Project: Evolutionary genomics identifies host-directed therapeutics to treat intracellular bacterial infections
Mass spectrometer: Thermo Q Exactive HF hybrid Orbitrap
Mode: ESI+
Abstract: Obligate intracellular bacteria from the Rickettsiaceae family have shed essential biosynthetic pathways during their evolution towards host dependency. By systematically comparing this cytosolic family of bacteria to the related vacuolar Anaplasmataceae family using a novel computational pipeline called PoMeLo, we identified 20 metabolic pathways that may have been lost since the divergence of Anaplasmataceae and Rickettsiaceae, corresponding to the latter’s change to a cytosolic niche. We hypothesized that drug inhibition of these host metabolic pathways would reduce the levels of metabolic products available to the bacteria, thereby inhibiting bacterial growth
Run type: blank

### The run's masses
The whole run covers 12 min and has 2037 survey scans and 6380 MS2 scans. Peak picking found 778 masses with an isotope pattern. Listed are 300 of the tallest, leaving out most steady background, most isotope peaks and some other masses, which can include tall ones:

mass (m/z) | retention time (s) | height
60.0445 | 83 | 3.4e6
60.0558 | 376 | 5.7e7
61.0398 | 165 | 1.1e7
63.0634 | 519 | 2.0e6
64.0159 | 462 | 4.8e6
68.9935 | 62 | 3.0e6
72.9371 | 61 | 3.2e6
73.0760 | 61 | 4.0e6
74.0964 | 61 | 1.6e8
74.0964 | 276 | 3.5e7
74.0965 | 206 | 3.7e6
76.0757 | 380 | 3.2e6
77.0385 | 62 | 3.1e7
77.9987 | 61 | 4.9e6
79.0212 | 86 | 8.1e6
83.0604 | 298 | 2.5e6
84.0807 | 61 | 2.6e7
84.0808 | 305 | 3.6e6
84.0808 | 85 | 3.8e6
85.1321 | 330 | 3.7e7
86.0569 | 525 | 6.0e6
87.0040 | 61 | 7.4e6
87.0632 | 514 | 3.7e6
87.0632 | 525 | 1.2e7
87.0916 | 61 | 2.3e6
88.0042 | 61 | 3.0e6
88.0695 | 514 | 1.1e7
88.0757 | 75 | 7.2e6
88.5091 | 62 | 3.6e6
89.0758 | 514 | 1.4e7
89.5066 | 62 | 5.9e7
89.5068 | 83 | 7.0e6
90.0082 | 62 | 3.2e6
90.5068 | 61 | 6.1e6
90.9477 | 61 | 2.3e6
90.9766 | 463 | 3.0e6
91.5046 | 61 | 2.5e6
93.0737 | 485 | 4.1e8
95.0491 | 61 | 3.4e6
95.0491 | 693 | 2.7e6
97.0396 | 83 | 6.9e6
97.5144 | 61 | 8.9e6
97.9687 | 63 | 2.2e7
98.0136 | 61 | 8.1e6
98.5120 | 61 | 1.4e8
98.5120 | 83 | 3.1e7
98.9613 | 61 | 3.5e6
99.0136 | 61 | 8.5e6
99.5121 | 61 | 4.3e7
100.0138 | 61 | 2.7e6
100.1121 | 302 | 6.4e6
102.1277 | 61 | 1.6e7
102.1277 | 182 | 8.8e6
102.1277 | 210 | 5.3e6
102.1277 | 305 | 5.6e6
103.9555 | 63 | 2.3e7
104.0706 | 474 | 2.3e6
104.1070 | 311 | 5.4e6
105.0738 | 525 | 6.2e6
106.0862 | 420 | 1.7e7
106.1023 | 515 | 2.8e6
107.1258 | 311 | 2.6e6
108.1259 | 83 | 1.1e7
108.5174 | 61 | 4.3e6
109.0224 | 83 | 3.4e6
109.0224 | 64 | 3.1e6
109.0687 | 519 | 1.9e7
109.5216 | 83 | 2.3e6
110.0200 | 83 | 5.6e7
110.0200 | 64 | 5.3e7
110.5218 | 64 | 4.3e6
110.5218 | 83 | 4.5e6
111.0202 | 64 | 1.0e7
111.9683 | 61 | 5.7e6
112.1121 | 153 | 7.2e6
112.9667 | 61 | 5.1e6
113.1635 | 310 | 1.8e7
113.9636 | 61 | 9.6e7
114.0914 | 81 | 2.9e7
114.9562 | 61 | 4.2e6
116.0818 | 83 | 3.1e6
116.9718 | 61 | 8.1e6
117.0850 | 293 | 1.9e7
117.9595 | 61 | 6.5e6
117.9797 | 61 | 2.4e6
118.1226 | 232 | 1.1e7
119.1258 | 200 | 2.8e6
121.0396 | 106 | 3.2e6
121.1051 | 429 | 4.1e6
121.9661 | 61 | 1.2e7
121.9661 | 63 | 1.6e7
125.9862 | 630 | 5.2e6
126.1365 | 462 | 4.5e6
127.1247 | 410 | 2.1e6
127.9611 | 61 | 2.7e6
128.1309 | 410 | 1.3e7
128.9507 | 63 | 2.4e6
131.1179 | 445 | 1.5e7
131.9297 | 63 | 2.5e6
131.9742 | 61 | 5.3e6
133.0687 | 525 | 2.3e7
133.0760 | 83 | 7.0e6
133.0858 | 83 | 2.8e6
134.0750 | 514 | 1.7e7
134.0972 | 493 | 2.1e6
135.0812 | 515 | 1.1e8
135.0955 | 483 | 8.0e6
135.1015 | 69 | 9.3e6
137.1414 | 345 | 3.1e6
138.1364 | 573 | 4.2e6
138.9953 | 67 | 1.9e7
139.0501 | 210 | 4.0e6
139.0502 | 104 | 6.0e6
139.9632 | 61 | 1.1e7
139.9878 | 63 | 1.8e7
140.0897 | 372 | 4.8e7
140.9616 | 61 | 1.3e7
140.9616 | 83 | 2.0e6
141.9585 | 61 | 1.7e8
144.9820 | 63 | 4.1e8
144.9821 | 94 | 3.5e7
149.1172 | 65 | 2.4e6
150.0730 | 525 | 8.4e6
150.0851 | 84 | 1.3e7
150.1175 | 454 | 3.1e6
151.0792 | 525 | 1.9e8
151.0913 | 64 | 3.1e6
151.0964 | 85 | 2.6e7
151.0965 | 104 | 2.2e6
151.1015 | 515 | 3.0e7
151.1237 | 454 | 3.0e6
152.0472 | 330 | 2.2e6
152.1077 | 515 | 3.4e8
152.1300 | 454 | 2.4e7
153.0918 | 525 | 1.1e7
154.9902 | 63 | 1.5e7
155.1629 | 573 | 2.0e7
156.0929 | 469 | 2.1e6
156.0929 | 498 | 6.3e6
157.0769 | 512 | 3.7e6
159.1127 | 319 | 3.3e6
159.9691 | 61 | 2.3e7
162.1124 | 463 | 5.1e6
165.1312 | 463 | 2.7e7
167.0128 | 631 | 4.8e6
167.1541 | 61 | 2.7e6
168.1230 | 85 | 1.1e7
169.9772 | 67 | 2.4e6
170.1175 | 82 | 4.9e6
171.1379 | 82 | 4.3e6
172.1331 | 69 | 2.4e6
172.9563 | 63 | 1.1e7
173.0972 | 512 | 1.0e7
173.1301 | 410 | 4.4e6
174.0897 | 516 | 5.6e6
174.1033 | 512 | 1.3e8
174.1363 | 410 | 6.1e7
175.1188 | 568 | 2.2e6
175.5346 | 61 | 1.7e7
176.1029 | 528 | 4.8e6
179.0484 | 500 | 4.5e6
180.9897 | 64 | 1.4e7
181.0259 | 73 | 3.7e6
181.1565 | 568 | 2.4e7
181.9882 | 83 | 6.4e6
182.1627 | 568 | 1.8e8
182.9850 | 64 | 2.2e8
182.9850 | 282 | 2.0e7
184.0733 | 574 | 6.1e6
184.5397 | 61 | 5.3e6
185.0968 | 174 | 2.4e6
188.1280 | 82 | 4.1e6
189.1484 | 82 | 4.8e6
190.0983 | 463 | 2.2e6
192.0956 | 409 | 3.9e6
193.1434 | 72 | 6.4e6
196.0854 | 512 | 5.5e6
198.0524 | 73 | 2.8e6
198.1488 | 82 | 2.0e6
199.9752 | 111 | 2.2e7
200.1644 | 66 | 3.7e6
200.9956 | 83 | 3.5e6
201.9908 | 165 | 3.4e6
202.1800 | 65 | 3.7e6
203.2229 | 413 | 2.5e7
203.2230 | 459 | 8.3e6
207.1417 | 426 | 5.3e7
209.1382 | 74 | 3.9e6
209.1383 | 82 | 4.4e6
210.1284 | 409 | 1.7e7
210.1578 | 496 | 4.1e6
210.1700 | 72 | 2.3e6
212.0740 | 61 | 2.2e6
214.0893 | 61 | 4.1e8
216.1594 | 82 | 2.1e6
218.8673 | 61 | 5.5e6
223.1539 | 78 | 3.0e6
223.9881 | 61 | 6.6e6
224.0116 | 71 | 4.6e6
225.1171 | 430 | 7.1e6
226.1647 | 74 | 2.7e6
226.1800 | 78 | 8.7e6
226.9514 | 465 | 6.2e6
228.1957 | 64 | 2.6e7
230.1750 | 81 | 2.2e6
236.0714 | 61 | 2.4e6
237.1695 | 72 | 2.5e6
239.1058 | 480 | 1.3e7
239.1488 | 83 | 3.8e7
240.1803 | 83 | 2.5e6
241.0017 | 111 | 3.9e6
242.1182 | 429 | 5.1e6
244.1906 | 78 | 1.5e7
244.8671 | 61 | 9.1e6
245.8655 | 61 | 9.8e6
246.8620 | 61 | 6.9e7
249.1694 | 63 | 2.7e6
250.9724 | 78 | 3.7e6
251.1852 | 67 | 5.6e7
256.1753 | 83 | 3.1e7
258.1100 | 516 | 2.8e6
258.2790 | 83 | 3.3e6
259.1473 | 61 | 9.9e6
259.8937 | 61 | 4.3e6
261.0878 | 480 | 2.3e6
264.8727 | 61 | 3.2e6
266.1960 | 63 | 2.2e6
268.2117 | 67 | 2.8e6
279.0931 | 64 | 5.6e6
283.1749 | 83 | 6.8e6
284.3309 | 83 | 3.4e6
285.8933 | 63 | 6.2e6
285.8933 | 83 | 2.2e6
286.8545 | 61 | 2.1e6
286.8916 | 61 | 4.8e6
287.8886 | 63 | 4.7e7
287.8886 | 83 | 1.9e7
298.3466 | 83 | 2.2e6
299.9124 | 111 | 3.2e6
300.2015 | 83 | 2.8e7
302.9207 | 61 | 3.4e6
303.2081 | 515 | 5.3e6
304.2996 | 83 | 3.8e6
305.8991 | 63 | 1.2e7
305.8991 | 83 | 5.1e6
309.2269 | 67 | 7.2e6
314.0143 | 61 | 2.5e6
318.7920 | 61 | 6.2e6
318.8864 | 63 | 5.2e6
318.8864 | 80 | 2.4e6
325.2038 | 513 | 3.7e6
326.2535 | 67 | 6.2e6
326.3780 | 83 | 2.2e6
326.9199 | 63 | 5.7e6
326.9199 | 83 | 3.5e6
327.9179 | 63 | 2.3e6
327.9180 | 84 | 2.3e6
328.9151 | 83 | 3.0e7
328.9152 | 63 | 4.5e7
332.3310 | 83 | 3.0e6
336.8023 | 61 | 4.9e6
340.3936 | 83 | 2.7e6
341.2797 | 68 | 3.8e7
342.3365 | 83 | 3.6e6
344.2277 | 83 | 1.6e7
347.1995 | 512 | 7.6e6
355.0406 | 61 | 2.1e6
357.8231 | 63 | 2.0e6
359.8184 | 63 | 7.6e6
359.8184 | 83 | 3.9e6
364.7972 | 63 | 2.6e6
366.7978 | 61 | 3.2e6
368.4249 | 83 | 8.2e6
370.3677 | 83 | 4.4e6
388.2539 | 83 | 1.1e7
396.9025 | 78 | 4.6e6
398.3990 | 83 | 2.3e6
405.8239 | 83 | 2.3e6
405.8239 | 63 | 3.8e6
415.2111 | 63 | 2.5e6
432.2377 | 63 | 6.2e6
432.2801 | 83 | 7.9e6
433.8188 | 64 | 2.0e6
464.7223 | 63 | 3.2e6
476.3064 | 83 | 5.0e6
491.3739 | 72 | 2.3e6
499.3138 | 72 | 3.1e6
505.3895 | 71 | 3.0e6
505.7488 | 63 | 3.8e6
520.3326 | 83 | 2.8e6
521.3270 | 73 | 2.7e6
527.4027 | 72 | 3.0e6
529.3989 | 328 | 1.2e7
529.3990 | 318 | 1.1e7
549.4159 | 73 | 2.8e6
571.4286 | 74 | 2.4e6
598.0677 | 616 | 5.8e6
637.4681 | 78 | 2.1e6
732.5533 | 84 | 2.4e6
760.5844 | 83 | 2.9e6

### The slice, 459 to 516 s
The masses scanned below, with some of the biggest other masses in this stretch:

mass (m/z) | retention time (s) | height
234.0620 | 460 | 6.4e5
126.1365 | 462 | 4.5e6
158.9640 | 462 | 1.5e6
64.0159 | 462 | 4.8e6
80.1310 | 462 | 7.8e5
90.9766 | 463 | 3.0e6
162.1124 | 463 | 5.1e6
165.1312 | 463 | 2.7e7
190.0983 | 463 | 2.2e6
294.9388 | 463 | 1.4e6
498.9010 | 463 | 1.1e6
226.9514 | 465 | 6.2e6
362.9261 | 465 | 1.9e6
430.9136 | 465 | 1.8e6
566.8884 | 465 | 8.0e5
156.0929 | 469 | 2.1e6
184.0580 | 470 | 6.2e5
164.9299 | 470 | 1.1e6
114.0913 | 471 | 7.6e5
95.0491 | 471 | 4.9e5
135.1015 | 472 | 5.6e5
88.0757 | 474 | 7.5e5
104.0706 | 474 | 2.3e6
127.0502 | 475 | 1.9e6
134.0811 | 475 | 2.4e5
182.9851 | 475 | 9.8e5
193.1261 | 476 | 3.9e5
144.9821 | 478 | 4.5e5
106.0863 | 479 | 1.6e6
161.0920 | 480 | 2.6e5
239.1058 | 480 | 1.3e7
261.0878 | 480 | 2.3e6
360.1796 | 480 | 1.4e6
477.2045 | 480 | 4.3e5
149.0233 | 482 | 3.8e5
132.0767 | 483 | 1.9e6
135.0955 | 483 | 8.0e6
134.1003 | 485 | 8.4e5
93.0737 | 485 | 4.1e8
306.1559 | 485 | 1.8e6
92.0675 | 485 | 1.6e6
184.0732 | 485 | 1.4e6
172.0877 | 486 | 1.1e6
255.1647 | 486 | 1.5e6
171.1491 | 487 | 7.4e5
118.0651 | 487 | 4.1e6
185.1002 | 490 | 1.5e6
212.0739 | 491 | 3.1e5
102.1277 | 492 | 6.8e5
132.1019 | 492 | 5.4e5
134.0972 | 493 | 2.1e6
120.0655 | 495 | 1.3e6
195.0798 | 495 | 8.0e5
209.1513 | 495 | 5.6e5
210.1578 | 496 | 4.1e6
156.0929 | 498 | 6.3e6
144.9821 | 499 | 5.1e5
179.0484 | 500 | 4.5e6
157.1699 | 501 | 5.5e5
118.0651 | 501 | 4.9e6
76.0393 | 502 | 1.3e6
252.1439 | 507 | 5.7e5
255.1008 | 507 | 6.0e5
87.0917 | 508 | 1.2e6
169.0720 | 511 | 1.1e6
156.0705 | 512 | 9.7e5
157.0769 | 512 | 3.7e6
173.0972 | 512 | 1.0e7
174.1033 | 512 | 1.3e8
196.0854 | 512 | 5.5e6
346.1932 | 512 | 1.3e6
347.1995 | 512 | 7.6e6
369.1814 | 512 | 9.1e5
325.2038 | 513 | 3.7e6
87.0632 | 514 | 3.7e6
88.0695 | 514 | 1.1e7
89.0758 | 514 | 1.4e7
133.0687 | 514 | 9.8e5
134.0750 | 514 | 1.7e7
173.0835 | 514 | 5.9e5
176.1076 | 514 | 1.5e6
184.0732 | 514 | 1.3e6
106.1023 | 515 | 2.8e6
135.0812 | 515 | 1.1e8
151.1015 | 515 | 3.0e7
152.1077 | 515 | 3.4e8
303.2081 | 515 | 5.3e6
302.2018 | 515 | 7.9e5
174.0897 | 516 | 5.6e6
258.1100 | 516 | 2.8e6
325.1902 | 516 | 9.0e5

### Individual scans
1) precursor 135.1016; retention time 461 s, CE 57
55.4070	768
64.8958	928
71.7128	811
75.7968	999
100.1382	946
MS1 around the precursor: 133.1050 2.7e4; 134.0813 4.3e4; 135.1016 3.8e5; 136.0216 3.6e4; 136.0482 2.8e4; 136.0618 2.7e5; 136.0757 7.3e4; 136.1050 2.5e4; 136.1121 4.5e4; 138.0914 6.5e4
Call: Ion formula C6H15O3+; adduct and structure open. A better scan would help confirm this. Much of the strong signal is not assigned to this ion.

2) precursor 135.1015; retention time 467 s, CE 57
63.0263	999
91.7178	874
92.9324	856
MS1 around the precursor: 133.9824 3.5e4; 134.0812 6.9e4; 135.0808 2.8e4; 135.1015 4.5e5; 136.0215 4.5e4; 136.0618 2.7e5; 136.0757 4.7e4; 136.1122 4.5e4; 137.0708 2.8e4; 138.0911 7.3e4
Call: Ion formula C6H15O3+; adduct and structure open. A better scan would help confirm this. Much of the strong signal is not assigned to this ion.

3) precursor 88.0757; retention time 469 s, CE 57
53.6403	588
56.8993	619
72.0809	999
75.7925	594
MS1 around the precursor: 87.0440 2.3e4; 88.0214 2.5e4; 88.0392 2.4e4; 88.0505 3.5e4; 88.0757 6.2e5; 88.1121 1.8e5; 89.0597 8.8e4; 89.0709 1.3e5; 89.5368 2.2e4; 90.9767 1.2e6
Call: Ion formula C4H10NO+; adduct and structure open. Much of the strong signal is not assigned to this ion.

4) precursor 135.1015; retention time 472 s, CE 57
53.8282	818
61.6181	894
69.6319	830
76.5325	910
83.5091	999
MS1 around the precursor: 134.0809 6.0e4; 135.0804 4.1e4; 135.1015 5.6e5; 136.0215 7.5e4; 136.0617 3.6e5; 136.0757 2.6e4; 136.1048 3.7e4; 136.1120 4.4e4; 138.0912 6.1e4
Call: Ion formula C6H15O3+; adduct and structure open. A better scan would help confirm this. Much of the strong signal is not assigned to this ion.

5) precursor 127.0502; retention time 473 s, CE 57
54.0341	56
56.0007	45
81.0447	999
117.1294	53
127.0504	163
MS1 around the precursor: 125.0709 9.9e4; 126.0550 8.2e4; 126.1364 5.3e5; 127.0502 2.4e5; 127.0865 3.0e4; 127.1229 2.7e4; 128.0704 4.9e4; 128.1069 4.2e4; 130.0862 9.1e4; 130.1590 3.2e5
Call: Likely formula C5H6N2O2 ([M+H]+, ion C5H7N2O2+).
Fragment ions: 54.0341 C3H4N+ loss of C2H3NO2; 81.0447 C4H5N2+ loss of CH2O2; 127.0504 C5H7N2O2+ precursor
Possible structures for C5H6N2O2 [M+H]+ (probability): 4-imidazoleacetic acid, O=C(O)Cc1cnc[nH]1 (0.34); other (0.66)

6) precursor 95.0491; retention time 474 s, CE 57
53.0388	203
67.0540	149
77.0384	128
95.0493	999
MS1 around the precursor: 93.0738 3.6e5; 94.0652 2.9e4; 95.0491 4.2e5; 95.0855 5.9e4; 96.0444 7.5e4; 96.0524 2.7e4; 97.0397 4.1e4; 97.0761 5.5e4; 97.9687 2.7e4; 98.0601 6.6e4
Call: [M+H]+ of C6H6O, probably Phenol, Oc1ccccc1.
Fragment ions: 53.0388 C4H5+ loss of C2H2O; 67.0540 C5H7+ loss of CO; 77.0384 C6H5+ phenyl; 95.0493 C6H7O+ precursor
Possible structures for C6H6O [M+H]+ (probability): Phenol, Oc1ccccc1 (0.73); other (0.27)

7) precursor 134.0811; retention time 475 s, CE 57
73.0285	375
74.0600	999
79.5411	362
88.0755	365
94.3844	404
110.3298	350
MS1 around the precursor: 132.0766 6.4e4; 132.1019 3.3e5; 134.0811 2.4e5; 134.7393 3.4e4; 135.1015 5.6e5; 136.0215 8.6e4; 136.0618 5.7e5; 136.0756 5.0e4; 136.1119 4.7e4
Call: Likely formula C5H11NO3 ([M+H]+, ion C5H12NO3+). Likely class: Carboxylic acids and derivatives.
Fragment ions: 73.0285 C3H5O2+ loss of C2H7NO; 74.0600 C3H8NO+ loss of C2H4O2; 88.0755 C4H10NO+ loss of CH2O2

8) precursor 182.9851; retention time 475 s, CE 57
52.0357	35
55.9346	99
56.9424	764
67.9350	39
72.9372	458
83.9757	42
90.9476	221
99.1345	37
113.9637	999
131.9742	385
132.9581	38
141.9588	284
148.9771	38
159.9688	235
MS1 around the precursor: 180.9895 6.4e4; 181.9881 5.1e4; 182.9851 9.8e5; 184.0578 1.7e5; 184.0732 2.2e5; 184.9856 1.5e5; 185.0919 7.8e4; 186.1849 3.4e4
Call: Likely inorganic or metal-containing ion.

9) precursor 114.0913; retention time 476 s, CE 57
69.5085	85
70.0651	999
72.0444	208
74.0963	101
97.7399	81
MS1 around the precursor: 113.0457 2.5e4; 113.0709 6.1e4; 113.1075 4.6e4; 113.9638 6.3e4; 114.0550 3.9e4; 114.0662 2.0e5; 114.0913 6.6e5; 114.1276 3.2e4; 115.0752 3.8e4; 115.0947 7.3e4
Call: Likely formula C6H11NO ([M+H]+, ion C6H12NO+).
Fragment ions: 70.0651 C4H8N+ loss of C2H4O; 72.0444 C3H6NO+ loss of C3H6
Possible structures for C6H11NO [M+H]+ (probability): 2,4,5-trimethyl-2,5-dihydro-1,3-oxazole, CC1=NC(C)OC1C (0.11); other (0.89)

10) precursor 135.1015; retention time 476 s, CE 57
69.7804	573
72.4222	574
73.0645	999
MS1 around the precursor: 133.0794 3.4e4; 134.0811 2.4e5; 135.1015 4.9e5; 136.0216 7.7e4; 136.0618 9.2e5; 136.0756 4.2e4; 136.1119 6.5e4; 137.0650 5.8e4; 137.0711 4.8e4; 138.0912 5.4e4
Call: Ion formula C6H15O3+; adduct and structure open. A better scan would help confirm this.

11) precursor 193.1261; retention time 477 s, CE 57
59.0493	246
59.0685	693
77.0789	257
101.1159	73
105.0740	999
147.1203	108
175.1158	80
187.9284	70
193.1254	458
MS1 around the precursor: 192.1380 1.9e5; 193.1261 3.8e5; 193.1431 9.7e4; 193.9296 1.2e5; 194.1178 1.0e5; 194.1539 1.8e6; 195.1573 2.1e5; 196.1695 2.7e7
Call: Losses from the precursor: CH2O2 to 147.1203. Small ions: 59.0493 C3H7O+.

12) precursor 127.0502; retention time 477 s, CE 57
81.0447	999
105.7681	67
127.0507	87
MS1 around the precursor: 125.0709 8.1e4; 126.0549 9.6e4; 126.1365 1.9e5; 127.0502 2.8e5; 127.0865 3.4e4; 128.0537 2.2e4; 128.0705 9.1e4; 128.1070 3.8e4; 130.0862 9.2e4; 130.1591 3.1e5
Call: Likely formula C5H6N2O2 ([M+H]+, ion C5H7N2O2+). A better scan would help confirm this.
Fragment ions: 81.0447 C4H5N2+ loss of CH2O2; 127.0507 C5H7N2O2+ precursor
Possible structures for C5H6N2O2 [M+H]+ (probability): 4-imidazoleacetic acid, O=C(O)Cc1cnc[nH]1 (0.14); 1-Imidazoleacetic acid, O=C(O)Cn1ccnc1 (0.09); other (0.77)

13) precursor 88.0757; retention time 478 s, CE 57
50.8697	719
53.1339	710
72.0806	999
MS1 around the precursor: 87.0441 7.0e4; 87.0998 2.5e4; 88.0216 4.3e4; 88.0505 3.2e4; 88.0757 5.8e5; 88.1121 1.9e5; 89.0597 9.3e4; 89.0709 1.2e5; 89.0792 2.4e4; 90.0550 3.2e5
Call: Ion formula C4H10NO+; adduct and structure open. A better scan would help confirm this. Much of the strong signal is not assigned to this ion.

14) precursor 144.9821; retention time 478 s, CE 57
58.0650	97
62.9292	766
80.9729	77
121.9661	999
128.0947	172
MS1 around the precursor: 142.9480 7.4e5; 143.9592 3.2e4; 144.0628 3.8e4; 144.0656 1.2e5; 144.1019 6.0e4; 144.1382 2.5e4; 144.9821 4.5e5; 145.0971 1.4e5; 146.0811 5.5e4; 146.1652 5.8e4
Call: Likely inorganic or metal-containing ion.

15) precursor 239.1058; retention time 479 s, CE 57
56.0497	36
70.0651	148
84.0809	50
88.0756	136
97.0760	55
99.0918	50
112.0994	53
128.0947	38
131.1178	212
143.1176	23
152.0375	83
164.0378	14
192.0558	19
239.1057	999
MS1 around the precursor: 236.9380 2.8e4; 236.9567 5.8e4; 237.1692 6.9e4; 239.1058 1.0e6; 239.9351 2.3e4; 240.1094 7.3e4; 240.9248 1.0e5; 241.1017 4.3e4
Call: C8H18N2O4S, seen as [M+H]+. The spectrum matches 4-(2-Hydroxyethyl)-1-piperazineethanesulfonic acid, O=S(=O)([O-])CCN1CC[NH+](CCO)CC1 (MSI level 2).
Fragment ions: 70.0651 C4H8N+; 84.0809 C5H10N+; 88.0756 C4H10NO+; 97.0760 C5H9N2+; 99.0918 C5H11N2+; 131.1178 C6H15N2O+; 143.1176 C7H15N2O+ loss of CH4O3S; 152.0375 C4H10NO3S+ loss of C4H9NO; 164.0378 C5H10NO3S+ loss of C3H9NO; 239.1057 C8H19N2O4S+ precursor

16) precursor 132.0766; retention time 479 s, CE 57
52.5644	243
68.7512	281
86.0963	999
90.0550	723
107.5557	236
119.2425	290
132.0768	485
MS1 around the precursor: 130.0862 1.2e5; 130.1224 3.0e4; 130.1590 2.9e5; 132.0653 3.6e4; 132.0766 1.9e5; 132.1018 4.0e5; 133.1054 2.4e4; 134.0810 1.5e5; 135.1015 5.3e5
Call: Ion formula C4H10N3O2+; adduct and structure open. Much of the strong signal is not assigned to this ion. The spectrum may be mixed.

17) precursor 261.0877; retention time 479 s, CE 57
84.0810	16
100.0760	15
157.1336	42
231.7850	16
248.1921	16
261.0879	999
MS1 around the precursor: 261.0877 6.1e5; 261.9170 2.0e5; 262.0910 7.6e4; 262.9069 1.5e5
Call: Elutes with scan 15, and the two masses fit one molecule, C8H18N2O4S, as [M+H]+ there and [M+Na]+ here. [M+Na]+ of C8H18N2O4S, probably 4-(2-Hydroxyethyl)-1-piperazineethanesulfonic acid, O=S(=O)(O)CCN1CCN(CCO)CC1. Likely class: Diazinanes. A better scan would help confirm this.
Fragment ions: 84.0810 C5H10N+; 100.0760 C5H10NO+; 157.1336 C8H17N2O+; 261.0879 C8H18N2NaO4S+ precursor
Possible structures for C8H18N2O4S [M+Na]+ (probability): 4-(2-Hydroxyethyl)-1-piperazineethanesulfonic acid, O=S(=O)(O)CCN1CCN(CCO)CC1 (0.87); other (0.13)

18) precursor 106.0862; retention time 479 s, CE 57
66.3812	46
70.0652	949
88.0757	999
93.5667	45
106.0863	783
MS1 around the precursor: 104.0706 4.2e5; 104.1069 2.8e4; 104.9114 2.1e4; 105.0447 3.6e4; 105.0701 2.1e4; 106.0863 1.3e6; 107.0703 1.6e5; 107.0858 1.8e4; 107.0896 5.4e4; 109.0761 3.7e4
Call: [M+H]+ of C4H11NO2, probably Diethanolamine, OCCNCCO. Likely class: Organonitrogen compounds.
Fragment ions: 70.0652 C4H8N+ loss of 2 H2O; 88.0757 C4H10NO+ loss of H2O; 106.0863 C4H12NO2+ precursor
Possible structures for C4H11NO2 [M+H]+ (probability): Diethanolamine, OCCNCCO (0.87); other (0.13)

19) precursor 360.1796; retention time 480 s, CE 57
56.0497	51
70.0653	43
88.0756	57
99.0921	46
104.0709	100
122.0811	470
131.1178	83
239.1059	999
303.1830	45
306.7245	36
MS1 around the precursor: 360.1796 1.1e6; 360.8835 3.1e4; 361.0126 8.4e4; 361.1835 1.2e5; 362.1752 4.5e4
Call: Ranked ion formulas (unconfirmed): C14H27N5O4P+, score 0.47. Small ions: 131.1178 C6H15N2O+, 122.0811 C4H12NO3+, 104.0709 C4H10NO2+, 88.0756 C4H10NO+, 56.0497 C3H6N+.

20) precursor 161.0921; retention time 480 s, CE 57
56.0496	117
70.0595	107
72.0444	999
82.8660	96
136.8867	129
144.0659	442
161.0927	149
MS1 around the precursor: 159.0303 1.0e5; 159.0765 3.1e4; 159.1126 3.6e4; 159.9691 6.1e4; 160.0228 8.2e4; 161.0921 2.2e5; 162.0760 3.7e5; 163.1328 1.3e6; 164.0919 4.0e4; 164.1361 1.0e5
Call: Ion formula C6H13N2O3+; adduct and structure open.
Fragment ions: 56.0496 C3H6N+; 72.0444 C3H6NO+ loss of C3H7NO2; 144.0659 C6H10NO3+ loss of NH3; 161.0927 C6H13N2O3+ precursor

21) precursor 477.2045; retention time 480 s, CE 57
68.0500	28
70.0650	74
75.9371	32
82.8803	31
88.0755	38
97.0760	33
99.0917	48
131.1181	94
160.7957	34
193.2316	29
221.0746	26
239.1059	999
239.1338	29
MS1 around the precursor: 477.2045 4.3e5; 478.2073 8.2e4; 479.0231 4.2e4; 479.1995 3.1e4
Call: Elutes with scan 15, and the two masses fit one molecule, C8H18N2O4S, as [M+H]+ there and [2M+H]+ here. So this ion is probably C16H37N4O8S2+.
Fragment ions: 70.0650 C4H8N+; 99.0917 C5H11N2+; 131.1181 C6H15N2O+

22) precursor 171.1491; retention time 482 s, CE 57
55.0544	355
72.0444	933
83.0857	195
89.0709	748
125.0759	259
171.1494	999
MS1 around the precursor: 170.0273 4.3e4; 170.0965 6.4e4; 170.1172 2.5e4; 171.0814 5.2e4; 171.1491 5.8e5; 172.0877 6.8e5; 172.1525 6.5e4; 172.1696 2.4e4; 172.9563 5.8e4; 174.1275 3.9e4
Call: Likely formula C9H18N2O ([M+H]+, ion C9H19N2O+).
Fragment ions: 55.0544 C4H7+; 72.0444 C3H6NO+ loss of C6H13N; 83.0857 C6H11+ loss of C3H8N2O; 89.0709 C3H9N2O+ loss of C6H10; 171.1494 C9H19N2O+ precursor
Possible structures for C9H18N2O [M+H]+ (probability): 3-Cyclohexyl-1,1-dimethylurea, CN(C)C(=O)NC1CCCCC1 (0.26); other (0.74)

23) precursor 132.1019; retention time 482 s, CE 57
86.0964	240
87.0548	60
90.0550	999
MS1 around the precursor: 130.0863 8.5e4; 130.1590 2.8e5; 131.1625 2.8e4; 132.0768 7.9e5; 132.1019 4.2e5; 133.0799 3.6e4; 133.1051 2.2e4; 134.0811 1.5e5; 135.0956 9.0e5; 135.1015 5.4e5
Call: Likely formula C6H13NO2 ([M+H]+, ion C6H14NO2+). Likely class: Carboxylic acids and derivatives.
Fragment ions: 86.0964 C5H12N+ loss of CH2O2; 90.0550 C3H8NO2+ loss of C3H6
Possible structures for C6H13NO2 [M+H]+ (probability): 2-(propan-2-ylamino)propanoic acid, CC(C)NC(C)C(=O)O (0.05); Leucine, CC(C)CC(N)C(=O)O (0.05); other (0.90)

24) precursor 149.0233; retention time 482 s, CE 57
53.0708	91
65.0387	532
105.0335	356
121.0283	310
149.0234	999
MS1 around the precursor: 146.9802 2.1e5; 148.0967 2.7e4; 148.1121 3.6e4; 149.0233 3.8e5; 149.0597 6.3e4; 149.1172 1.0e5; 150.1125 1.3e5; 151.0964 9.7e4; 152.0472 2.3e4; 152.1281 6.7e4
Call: Ion formula C8H5O3+; adduct and structure open. May be an in-source fragment.
Fragment ions: 65.0387 C5H5+ loss of C3O3; 105.0335 C7H5O+ loss of CO2; 121.0283 C7H5O2+ loss of CO; 149.0234 C8H5O3+ precursor

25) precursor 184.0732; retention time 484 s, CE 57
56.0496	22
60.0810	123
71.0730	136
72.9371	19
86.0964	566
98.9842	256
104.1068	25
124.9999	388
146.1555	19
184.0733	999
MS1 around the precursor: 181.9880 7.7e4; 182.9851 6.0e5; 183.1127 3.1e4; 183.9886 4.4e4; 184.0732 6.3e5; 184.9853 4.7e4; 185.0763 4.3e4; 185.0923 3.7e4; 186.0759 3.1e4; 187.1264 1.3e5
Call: Ion formula C5H15NO4P+; adduct and structure open.
Fragment ions: 60.0810 C3H10N+; 86.0964 C5H12N+ loss of H3PO4; 98.9842 H4O4P+ loss of C5H11N; 104.1068 C5H14NO+ loss of HPO3; 124.9999 C2H6O4P+ loss of C3H9N; 184.0733 C5H15NO4P+ precursor

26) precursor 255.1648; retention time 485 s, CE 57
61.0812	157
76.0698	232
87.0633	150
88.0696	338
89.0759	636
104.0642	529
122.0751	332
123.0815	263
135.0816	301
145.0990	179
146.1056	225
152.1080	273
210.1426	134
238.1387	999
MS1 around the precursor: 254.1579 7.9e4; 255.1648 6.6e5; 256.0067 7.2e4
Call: Losses from the precursor: NH3 to 238.1387, CH3NO to 210.1426.

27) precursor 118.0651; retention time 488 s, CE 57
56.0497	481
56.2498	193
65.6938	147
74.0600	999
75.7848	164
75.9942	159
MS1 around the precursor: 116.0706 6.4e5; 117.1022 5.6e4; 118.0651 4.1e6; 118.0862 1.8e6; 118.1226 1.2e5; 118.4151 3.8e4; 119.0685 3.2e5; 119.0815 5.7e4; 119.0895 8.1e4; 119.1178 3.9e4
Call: Ion formula C8H8N+; adduct and structure open. A better scan would help confirm this. Much of the strong signal is not assigned to this ion.

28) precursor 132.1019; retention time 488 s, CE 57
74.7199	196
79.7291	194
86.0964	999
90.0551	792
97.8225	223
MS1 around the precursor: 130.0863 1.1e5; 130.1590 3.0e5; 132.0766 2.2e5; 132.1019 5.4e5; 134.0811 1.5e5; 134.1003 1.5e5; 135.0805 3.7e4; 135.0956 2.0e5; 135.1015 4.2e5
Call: Likely formula C6H13NO2 ([M+H]+, ion C6H14NO2+). Likely class: Carboxylic acids and derivatives. A better scan would help confirm this.
Fragment ions: 86.0964 C5H12N+ loss of CH2O2; 90.0551 C3H8NO2+ loss of C3H6

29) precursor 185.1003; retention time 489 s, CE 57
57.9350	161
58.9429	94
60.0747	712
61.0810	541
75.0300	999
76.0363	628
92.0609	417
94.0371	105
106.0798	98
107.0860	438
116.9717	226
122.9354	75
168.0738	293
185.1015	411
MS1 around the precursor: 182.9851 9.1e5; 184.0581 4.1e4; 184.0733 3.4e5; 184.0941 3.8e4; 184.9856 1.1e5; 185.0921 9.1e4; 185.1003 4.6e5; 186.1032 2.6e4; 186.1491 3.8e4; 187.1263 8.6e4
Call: Losses from the precursor: NH3 to 168.0738, C3H9NO2 to 94.0371.

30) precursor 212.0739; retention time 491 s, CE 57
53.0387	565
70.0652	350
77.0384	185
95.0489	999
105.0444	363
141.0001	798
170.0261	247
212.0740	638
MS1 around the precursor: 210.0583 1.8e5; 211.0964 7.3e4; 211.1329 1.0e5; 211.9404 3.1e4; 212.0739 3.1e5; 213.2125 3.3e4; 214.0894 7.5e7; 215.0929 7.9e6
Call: [M+H]+ of C10H13NO2S, probably 1-(benzenesulfonyl)pyrrolidine, O=S(=O)(c1ccccc1)N1CCCC1. Likely class: Benzene and substituted derivatives.
Fragment ions: 53.0387 C4H5+; 70.0652 C4H8N+ pyrrolinium (proline/pyrrolidine immonium); 77.0384 C6H5+ phenyl; 95.0489 C6H7O+; 141.0001 C6H5O2S+ loss of C4H9N; 170.0261 C7H8NO2S+ loss of C3H6; 212.0740 C10H14NO2S+ precursor
Possible structures for C10H13NO2S [M+H]+ (probability): 1-(benzenesulfonyl)pyrrolidine, O=S(=O)(c1ccccc1)N1CCCC1 (0.77); other (0.23)

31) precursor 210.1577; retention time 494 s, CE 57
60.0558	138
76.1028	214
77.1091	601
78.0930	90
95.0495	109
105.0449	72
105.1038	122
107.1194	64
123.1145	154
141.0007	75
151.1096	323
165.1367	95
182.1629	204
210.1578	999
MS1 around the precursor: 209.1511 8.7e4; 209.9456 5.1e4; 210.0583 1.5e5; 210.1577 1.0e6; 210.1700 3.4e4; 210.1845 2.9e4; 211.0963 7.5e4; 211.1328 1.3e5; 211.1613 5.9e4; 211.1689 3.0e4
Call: Losses from the precursor: CO to 182.1629, CH3NO to 165.1367.

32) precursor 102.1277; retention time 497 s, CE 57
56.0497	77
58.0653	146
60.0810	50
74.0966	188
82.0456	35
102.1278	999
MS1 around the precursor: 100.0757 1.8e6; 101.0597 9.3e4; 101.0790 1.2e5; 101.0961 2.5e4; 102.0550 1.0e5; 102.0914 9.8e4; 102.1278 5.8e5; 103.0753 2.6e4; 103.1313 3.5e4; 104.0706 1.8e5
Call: Likely formula C6H15N ([M+H]+, ion C6H16N+). Likely class: Organonitrogen compounds.
Fragment ions: 58.0653 C3H8N+ loss of C3H8; 60.0810 C3H10N+ loss of C3H6; 74.0966 C4H12N+ loss of C2H4; 102.1278 C6H16N+ precursor
Possible structures for C6H15N [M+H]+ (probability): Triethylamine, CCN(CC)CC (0.41); hexylamine, CCCCCCN (0.17); 1,3-Dimethylbutylamine, CC(C)CC(C)N (0.07); other (0.35)

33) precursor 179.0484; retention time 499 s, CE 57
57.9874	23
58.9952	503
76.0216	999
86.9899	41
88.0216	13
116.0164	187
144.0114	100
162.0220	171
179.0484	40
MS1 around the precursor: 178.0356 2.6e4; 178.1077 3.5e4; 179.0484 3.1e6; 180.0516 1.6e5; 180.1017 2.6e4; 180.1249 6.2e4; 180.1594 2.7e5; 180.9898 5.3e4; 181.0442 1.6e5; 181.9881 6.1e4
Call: Cys-gly, C5H10N2O3S, [M+H]+, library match (level 2). SMILES NC(CS)C(O)=NCC(=O)O. Class: Organic acids and derivatives > Carboxylic acids and derivatives.
Fragment ions: 58.9952 C2H3S+; 76.0216 C2H6NS+; 86.9899 C3H3OS+ loss of C2H8N2O2; 88.0216 C3H6NS+ loss of C2H5NO3; 116.0164 C4H6NOS+ loss of CH5NO2; 179.0484 C5H11N2O3S+ precursor

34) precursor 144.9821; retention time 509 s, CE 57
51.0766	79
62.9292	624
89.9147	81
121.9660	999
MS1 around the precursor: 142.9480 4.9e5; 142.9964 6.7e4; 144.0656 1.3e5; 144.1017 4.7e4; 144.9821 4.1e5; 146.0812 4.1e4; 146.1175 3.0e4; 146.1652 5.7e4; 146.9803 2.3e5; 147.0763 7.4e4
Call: Likely inorganic or metal-containing ion.

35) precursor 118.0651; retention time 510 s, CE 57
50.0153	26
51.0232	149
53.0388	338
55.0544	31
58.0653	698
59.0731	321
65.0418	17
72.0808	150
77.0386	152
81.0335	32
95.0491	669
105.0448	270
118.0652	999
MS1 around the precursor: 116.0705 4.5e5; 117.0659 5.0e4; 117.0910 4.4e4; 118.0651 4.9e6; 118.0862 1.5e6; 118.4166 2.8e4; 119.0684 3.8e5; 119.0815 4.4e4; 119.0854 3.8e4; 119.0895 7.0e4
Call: Ion formula C8H8N+; adduct and structure open.

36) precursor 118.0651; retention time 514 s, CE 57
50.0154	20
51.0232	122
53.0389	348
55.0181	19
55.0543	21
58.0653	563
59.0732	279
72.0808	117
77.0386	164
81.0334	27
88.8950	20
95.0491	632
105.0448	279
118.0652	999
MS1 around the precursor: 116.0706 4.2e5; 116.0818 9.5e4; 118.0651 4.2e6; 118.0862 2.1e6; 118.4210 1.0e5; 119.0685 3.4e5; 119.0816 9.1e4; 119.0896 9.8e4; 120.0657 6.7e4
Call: Ion formula C8H8N+; adduct and structure open.

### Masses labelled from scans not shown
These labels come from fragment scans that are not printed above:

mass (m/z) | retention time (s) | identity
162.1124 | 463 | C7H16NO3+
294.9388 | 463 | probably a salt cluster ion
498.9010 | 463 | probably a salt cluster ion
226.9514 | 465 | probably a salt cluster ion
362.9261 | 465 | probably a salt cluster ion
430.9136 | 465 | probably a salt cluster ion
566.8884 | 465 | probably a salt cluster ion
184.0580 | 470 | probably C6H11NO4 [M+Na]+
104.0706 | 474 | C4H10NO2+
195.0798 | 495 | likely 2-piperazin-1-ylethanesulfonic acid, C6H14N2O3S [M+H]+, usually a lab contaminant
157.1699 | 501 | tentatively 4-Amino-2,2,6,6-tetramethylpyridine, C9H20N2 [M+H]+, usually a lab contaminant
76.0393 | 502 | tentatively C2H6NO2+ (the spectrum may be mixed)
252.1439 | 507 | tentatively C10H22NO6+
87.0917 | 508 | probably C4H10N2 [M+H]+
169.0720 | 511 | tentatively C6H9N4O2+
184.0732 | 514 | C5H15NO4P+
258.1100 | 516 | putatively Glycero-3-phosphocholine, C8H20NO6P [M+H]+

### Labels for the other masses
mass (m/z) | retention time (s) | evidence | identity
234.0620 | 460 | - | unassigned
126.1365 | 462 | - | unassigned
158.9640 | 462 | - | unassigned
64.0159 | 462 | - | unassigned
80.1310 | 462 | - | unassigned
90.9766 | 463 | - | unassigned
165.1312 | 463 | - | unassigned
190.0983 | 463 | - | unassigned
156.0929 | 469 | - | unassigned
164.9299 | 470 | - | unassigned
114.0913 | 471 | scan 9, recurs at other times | probably C6H11NO [M+H]+ (perhaps background, or a peak's tail)
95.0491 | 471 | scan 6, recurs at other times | likely Phenol, C6H6O [M+H]+ (perhaps background, or a peak's tail)
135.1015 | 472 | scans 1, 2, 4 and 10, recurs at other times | probably C6H15O3+ (the spectrum may be mixed) (perhaps background, or a peak's tail)
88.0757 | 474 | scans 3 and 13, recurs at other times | probably C4H10NO+ (the spectrum may be mixed) (perhaps background, or a peak's tail)
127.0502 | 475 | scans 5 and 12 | probably C5H6N2O2 [M+H]+
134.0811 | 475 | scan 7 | probably C5H11NO3 [M+H]+
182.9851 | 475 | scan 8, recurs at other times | probably an inorganic or metal-containing ion (perhaps background, or a peak's tail)
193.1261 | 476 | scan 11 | unassigned
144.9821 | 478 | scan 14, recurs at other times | probably an inorganic or metal-containing ion (perhaps background, or a peak's tail)
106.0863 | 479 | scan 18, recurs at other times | likely Diethanolamine, C4H11NO2 [M+H]+, usually a lab contaminant (perhaps background, or a peak's tail)
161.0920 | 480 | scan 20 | C6H13N2O3+
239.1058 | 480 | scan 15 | putatively 4-(2-Hydroxyethyl)-1-piperazineethanesulfonic acid, C8H18N2O4S [M+H]+, usually a lab contaminant
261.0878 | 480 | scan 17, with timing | probably [M+Na]+ of the molecule that gives 239.1058 (C8H18N2O4S), usually a lab contaminant
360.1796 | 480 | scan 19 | unassigned
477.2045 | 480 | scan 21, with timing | probably [2M+H]+ of the molecule that gives 239.1058 (C8H18N2O4S), usually a lab contaminant
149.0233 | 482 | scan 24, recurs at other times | C8H5O3+ (perhaps background, or a peak's tail)
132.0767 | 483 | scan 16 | probably C4H10N3O2+ (the spectrum may be mixed)
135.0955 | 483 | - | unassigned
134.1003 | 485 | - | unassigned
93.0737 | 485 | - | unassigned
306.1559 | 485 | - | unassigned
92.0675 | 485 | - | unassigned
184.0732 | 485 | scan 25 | C5H15NO4P+
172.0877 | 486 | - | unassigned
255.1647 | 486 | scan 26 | unassigned
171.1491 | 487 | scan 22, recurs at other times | probably C9H18N2O [M+H]+ (perhaps background, or a peak's tail)
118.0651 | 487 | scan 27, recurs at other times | probably C8H8N+ (the spectrum may be mixed) (perhaps background, or a peak's tail)
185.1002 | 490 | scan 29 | unassigned
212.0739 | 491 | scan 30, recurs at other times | likely 1-(benzenesulfonyl)pyrrolidine, C10H13NO2S [M+H]+ (perhaps background, or a peak's tail)
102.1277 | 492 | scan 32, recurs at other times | probably C6H15N [M+H]+ (perhaps background, or a peak's tail)
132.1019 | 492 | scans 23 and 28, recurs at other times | probably C6H13NO2 [M+H]+ (perhaps background, or a peak's tail)
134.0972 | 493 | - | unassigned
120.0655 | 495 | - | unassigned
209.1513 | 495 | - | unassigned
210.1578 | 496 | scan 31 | unassigned
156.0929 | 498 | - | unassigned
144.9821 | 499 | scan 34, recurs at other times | probably an inorganic or metal-containing ion (perhaps background, or a peak's tail)
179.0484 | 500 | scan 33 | putatively Cys-gly, C5H10N2O3S [M+H]+
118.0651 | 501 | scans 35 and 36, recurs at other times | probably C8H8N+ (perhaps background, or a peak's tail)
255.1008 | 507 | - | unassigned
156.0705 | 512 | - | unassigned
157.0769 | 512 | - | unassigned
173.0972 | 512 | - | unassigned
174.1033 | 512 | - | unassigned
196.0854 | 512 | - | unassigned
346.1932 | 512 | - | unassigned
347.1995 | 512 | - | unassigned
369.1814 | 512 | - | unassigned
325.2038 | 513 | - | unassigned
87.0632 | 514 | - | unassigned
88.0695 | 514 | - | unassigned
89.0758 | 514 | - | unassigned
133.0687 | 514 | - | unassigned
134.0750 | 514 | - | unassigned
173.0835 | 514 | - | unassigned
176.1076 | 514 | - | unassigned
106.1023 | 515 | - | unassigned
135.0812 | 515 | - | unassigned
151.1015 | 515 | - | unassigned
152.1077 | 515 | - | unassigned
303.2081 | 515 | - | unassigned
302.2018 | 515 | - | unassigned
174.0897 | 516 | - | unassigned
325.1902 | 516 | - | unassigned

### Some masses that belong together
- At 480 s, 3 masses probably come from one molecule, putatively 4-(2-Hydroxyethyl)-1-piperazineethanesulfonic acid (C8H18N2O4S), usually a lab contaminant: 239.1058 [M+H]+, 261.0878 [M+Na]+ and 477.2045 [2M+H]+.